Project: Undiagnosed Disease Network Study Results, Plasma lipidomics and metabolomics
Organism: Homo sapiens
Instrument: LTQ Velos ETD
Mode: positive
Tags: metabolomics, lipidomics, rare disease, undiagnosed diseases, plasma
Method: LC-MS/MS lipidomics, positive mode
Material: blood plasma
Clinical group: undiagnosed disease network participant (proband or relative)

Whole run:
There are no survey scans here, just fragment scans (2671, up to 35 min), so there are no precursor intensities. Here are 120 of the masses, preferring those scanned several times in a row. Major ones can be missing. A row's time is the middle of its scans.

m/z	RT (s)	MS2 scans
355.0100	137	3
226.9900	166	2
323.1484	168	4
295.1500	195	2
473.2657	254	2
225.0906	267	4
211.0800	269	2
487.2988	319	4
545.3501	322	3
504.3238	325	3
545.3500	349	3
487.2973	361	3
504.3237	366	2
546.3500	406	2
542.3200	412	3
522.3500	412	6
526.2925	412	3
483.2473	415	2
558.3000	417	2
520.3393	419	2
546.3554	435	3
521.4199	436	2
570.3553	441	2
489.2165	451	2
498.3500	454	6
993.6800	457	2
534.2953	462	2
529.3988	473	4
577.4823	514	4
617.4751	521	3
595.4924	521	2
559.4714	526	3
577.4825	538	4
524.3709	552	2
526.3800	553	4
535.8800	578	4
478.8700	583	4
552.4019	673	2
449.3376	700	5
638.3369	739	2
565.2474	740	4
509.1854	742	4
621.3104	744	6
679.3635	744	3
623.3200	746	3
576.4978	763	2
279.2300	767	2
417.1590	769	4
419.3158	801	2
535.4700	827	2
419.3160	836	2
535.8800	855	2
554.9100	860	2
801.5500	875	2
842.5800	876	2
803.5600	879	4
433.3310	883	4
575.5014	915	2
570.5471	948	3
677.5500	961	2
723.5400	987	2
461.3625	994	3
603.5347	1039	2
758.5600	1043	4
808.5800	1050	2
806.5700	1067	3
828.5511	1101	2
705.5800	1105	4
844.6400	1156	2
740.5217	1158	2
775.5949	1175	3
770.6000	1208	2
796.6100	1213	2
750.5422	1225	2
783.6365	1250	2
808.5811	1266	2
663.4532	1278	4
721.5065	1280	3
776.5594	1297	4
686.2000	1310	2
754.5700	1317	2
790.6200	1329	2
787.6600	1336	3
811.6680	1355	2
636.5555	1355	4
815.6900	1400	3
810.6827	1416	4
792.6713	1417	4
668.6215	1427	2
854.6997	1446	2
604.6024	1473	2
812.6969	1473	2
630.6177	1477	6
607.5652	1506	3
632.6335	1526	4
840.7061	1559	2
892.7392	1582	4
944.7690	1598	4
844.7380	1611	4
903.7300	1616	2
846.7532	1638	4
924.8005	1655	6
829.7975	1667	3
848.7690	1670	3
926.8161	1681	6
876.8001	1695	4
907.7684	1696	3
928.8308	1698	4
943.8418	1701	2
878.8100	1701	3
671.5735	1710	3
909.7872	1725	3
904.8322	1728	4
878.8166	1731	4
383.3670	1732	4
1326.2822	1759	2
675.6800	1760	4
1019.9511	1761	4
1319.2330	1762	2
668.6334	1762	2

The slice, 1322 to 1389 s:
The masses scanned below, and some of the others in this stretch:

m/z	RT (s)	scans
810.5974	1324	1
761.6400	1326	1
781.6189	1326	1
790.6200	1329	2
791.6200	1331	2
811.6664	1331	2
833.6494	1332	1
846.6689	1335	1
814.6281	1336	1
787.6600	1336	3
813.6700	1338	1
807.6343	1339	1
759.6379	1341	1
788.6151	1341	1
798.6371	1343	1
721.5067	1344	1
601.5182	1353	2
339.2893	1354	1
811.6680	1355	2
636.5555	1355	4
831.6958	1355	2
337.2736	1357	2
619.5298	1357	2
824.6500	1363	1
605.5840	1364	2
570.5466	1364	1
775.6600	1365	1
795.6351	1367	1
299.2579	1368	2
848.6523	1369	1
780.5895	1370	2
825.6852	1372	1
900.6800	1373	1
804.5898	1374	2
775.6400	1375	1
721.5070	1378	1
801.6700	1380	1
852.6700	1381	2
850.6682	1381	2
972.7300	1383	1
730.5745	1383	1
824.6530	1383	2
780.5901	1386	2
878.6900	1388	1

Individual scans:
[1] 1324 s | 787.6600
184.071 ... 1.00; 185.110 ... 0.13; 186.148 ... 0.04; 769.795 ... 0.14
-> Best ion formula, uncertain: C45H90N2O6P+. What was isolated is the M+2 isotope of that ion.

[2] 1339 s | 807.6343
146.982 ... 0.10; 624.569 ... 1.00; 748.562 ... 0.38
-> A weak lead: SM 40:2;O2, C45H89N2O6P, [M+Na]+. Confidence 0.51.
Annotated peaks: 146.982 C2H5NaO4P+; 748.562 C42H80NNaO6P+

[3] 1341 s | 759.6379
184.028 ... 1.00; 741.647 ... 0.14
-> C43H88N2O6P+; most likely C43H87N2O6P as [M+H]+. No structure assigned. Confidence 0.78.
Annotated peaks: 184.028 C8H9O3P+•

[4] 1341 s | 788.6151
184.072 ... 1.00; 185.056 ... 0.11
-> phosphatidylcholine; PC 36:1; C44H86NO8P; [M+H]+. Sum composition; the individual chains are not resolved.

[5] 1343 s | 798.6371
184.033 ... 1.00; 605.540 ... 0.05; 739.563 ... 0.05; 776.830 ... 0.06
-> Best ion formula, uncertain: C46H89NO7P+. This scan alone may not settle the call.

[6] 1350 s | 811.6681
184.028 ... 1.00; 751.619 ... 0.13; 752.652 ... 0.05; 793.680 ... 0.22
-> Probably SM 42:3;O2, C47H91N2O6P, as [M+H]+. This scan alone may not settle the call. Confidence 0.80.

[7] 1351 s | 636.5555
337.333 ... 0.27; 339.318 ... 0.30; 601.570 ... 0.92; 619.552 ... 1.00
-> Best ion formula, uncertain: C39H74NO5+. This scan alone may not settle the call. Confidence 0.78.
Annotated peaks: 619.552 C39H73NO4+•

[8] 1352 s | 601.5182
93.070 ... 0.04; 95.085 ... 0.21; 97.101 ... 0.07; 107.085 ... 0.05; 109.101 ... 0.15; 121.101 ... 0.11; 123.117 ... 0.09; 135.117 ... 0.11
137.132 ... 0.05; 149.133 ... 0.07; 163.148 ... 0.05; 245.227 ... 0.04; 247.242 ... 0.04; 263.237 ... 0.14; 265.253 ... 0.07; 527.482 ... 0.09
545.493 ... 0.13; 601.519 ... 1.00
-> Best ion formula, uncertain: C39H69O4+. Confidence 0.85.
Annotated peaks: 93.070 C7H9+; 95.085 C7H11+; 97.101 C7H13+; 107.085 C8H11+; 109.101 C8H13+; 121.101 C9H13+; 123.117 C9H15+; 135.117 C10H15+; 137.132 C10H17+; 149.133 C11H17+; 163.148 C12H19+; 245.227 C18H29+; 247.242 C18H31+; 263.237 C18H31O+; 265.253 C18H33O+; 527.482 C36H63O2+; 545.493 C36H65O3+; 601.519 C39H69O4+ precursor

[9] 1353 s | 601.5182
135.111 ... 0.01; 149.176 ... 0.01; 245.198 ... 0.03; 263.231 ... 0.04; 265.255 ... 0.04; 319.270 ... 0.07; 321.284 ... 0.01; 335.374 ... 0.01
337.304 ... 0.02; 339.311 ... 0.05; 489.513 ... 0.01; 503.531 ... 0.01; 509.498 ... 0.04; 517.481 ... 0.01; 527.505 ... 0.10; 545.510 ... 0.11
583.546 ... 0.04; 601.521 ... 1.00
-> Best ion formula, uncertain: C39H69O4+. This scan alone may not settle the call.

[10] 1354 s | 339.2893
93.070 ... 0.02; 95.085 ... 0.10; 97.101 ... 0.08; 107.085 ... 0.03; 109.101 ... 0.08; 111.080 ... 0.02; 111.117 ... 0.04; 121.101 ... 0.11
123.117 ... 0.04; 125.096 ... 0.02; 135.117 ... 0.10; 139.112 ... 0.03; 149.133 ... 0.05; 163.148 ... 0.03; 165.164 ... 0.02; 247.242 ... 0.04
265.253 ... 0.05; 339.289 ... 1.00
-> The ion is C21H39O3+. Confidence 1.00.
Annotated peaks: 93.070 C7H9+; 95.085 C7H11+; 97.101 C7H13+; 107.085 C8H11+; 109.101 C8H13+; 111.080 C7H11O+; 111.117 C8H15+; 121.101 C9H13+; 123.117 C9H15+; 125.096 C8H13O+; 135.117 C10H15+; 139.112 C9H15O+; 149.133 C11H17+; 163.148 C12H19+; 165.164 C12H21+; 247.242 C18H31+; 265.253 C18H33O+; 339.289 C21H39O3+ precursor

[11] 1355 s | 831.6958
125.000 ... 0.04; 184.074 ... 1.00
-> C47H96N2O7P+; most likely C47H95N2O7P as [M+H]+. No structure assigned. Confidence 0.83.
Annotated peaks: 125.000 C2H6O4P+; 184.074 C5H15NO4P+

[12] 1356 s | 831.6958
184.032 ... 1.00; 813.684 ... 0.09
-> Probably SM 42:1;O3, C47H95N2O7P, as [M+H]+. This scan alone may not settle the call. Confidence 0.71.
Annotated peaks: 813.684 C47H94N2O6P+

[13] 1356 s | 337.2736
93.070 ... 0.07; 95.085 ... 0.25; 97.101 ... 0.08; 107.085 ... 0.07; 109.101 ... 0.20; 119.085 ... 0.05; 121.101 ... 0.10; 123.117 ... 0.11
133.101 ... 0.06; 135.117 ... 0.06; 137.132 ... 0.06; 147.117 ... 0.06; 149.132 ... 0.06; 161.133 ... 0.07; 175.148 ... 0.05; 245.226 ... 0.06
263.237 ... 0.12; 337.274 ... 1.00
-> The ion is C21H37O3+. Confidence 1.00.
Annotated peaks: 93.070 C7H9+; 95.085 C7H11+; 97.101 C7H13+; 107.085 C8H11+; 109.101 C8H13+; 119.085 C9H11+; 121.101 C9H13+; 123.117 C9H15+; 133.101 C10H13+; 135.117 C10H15+; 137.132 C10H17+; 147.117 C11H15+; 149.132 C11H17+; 161.133 C12H17+; 175.148 C13H19+; 245.226 C18H29+; 263.237 C18H31O+; 337.274 C21H37O3+ precursor

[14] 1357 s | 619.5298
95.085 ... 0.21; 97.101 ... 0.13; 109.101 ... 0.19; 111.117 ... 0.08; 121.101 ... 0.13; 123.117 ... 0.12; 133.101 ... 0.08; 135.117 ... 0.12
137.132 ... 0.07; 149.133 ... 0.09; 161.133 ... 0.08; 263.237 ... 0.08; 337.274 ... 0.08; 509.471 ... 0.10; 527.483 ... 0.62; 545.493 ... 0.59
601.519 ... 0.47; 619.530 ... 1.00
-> C39H71O5+; most likely C39H70O5 as [M+H]+. No structure assigned. Confidence 0.85.
Annotated peaks: 95.085 C7H11+; 97.101 C7H13+; 109.101 C8H13+; 111.117 C8H15+; 121.101 C9H13+; 123.117 C9H15+; 133.101 C10H13+; 135.117 C10H15+; 137.132 C10H17+; 149.133 C11H17+; 161.133 C12H17+; 263.237 C18H31O+; 337.274 C21H37O3+; 509.471 C36H61O+; 527.483 C36H63O2+; 545.493 C36H65O3+; 601.519 C39H69O4+; 619.530 C39H71O5+ precursor

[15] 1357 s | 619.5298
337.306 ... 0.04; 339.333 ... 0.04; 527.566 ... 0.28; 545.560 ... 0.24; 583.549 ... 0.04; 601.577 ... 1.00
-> Likely inorganic or metal-containing ion. Confidence 0.80.

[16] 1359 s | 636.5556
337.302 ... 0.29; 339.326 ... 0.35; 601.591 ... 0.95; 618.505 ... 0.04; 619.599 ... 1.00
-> Comes out with scan 14, and the two masses fit one molecule, C39H70O5, as [M+H]+ there and [M+NH4]+ here. So this ion is probably C39H74NO5+.

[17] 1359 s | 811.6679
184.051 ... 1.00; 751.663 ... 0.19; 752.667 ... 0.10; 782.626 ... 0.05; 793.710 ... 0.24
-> C47H92N2O6P+; most likely C47H91N2O6P as [M+H]+. No structure assigned. This scan alone may not settle the call. Confidence 0.74.
Annotated peaks: 752.667 C46H91NO4P+

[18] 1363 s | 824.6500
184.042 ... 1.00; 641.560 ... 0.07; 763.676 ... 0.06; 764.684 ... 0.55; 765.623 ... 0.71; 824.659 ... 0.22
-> Best ion formula, uncertain: C48H91NO7P+. This scan alone may not settle the call.

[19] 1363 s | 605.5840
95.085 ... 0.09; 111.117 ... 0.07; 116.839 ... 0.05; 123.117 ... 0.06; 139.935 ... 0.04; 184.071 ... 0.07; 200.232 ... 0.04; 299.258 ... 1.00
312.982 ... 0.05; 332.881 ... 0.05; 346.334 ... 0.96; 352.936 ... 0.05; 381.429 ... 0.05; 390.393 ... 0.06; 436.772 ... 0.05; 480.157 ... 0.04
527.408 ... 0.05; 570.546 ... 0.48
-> Likely inorganic or metal-containing ion. This scan alone may not settle the call. Confidence 0.78.

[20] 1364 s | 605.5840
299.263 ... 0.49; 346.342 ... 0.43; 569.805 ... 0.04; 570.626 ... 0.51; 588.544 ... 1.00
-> Likely inorganic or metal-containing ion. This scan alone may not settle the call. Confidence 0.78.

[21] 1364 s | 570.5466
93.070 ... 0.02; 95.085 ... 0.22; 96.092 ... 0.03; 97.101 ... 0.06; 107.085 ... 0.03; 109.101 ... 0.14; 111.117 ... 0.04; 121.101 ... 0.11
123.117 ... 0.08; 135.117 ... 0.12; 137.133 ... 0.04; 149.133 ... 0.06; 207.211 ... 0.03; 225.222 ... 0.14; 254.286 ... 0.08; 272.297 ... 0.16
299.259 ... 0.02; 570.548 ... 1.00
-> Small ions: 149.133 C11H17+, 137.133 C10H17+, 135.117 C10H15+, 123.117 C9H15+, 121.101 C9H13+, 111.117 C8H15+, 109.101 C8H13+, 107.085 C8H11+, 97.101 C7H13+, 95.085 C7H11+, 93.070 C7H9+. Formula: undetermined. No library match.

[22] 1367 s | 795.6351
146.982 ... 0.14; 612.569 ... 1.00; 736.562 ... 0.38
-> C44H89N2NaO6P+; most likely C44H89N2O6P as [M+Na]+. No structure assigned. Confidence 0.77. Likely class: Sphingolipids.
Annotated peaks: 146.982 C2H5NaO4P+; 736.562 C41H80NNaO6P+

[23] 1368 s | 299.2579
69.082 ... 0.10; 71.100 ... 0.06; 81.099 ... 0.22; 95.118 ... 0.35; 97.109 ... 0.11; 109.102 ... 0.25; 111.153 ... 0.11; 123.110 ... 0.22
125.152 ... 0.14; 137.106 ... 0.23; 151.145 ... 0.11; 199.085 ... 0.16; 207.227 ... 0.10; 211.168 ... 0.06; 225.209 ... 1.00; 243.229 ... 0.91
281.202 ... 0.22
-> Best ion formula, uncertain: C18H35O3+. This scan alone may not settle the call.

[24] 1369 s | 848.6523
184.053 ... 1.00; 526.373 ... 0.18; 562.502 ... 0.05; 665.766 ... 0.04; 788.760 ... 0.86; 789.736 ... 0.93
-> Best ion formula, uncertain: C50H91NO7P+. This scan alone may not settle the call.

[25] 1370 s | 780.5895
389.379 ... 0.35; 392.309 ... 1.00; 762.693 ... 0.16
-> Best ion formula, uncertain: C45H83NO7P+. This scan alone may not settle the call.

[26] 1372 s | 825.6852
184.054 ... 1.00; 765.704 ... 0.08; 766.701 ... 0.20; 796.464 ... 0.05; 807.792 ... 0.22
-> Best ion formula, uncertain: C48H94N2O6P+. This scan alone may not settle the call.

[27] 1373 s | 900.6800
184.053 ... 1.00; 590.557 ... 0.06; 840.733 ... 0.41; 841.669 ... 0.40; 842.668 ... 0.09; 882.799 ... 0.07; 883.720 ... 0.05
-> A weak lead: PC O-46:8, C54H94NO7P, [M+H]+. This scan alone may not settle the call. Confidence 0.63.
Annotated peaks: 841.669 C52H92NO5P+•

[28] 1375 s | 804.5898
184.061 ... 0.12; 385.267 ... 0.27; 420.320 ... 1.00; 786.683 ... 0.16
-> The ion is C47H83NO7P+. This scan alone may not settle the call.

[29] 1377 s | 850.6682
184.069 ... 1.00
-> The ion is C50H93NO7P+. Some main peaks are unassigned, so the spectrum may be mixed.

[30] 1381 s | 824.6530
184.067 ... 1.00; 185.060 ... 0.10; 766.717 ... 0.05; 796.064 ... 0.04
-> Best ion formula, uncertain: C48H91NO7P+. This scan alone may not settle the call. Some main peaks are unassigned, so the spectrum may be mixed.

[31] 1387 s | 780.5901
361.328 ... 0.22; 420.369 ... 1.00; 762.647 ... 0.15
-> Best ion formula, uncertain: C45H83NO7P+.

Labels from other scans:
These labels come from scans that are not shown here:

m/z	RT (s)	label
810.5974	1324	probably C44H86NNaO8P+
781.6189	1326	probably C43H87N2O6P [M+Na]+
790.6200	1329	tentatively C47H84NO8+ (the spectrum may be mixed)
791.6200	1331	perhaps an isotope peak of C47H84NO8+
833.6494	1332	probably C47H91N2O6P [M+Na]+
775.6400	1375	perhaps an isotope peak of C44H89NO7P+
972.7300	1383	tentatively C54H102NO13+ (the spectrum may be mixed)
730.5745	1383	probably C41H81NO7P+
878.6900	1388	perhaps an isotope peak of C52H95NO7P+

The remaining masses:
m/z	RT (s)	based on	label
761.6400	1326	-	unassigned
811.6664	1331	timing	probably [M+H]+ of the molecule that gives 833.6494 (C47H91N2O6P)
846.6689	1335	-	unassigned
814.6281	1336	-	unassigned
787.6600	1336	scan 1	perhaps an isotope peak of C45H90N2O6P+
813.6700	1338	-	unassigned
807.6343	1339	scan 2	tentatively SM 40:2;O2, C45H89N2O6P [M+Na]+
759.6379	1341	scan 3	probably C43H87N2O6P [M+H]+
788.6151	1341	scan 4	PC 36:1, C44H86NO8P [M+H]+
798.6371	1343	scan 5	tentatively C46H89NO7P+
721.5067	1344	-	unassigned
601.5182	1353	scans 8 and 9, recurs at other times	tentatively C39H69O4+ (perhaps background, or a peak's tail)
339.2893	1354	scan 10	C21H39O3+
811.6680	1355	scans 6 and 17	likely SM 42:3;O2, C47H91N2O6P [M+H]+
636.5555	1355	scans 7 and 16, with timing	probably [M+NH4]+ of the molecule that gives 619.5298 (C39H70O5)
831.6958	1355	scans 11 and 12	likely SM 42:1;O3, C47H95N2O7P [M+H]+
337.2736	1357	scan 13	C21H37O3+
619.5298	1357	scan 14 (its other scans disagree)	probably C39H70O5 [M+H]+
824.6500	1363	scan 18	tentatively C48H91NO7P+
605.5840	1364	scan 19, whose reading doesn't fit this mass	unassigned
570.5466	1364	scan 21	unassigned
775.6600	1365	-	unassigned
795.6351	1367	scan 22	probably C44H89N2O6P [M+Na]+
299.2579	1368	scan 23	tentatively C18H35O3+
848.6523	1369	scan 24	tentatively C50H91NO7P+
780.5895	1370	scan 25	tentatively C45H83NO7P+
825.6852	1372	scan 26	tentatively C48H94N2O6P+
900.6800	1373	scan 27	tentatively PC O-46:8, C54H94NO7P [M+H]+
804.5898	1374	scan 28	probably C47H83NO7P+
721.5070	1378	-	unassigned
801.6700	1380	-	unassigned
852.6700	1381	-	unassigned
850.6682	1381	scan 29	probably C50H93NO7P+ (the spectrum may be mixed)
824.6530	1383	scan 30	tentatively C48H91NO7P+ (the spectrum may be mixed)
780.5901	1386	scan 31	tentatively C45H83NO7P+

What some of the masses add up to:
- At 1332 s, 2 masses probably come from one molecule, C47H91N2O6P: 833.6494 [M+Na]+ and 811.6664 [M+H]+.
- At 1357 s, 2 masses probably come from one molecule, C39H70O5: 619.5298 [M+H]+ and 636.5555 [M+NH4]+.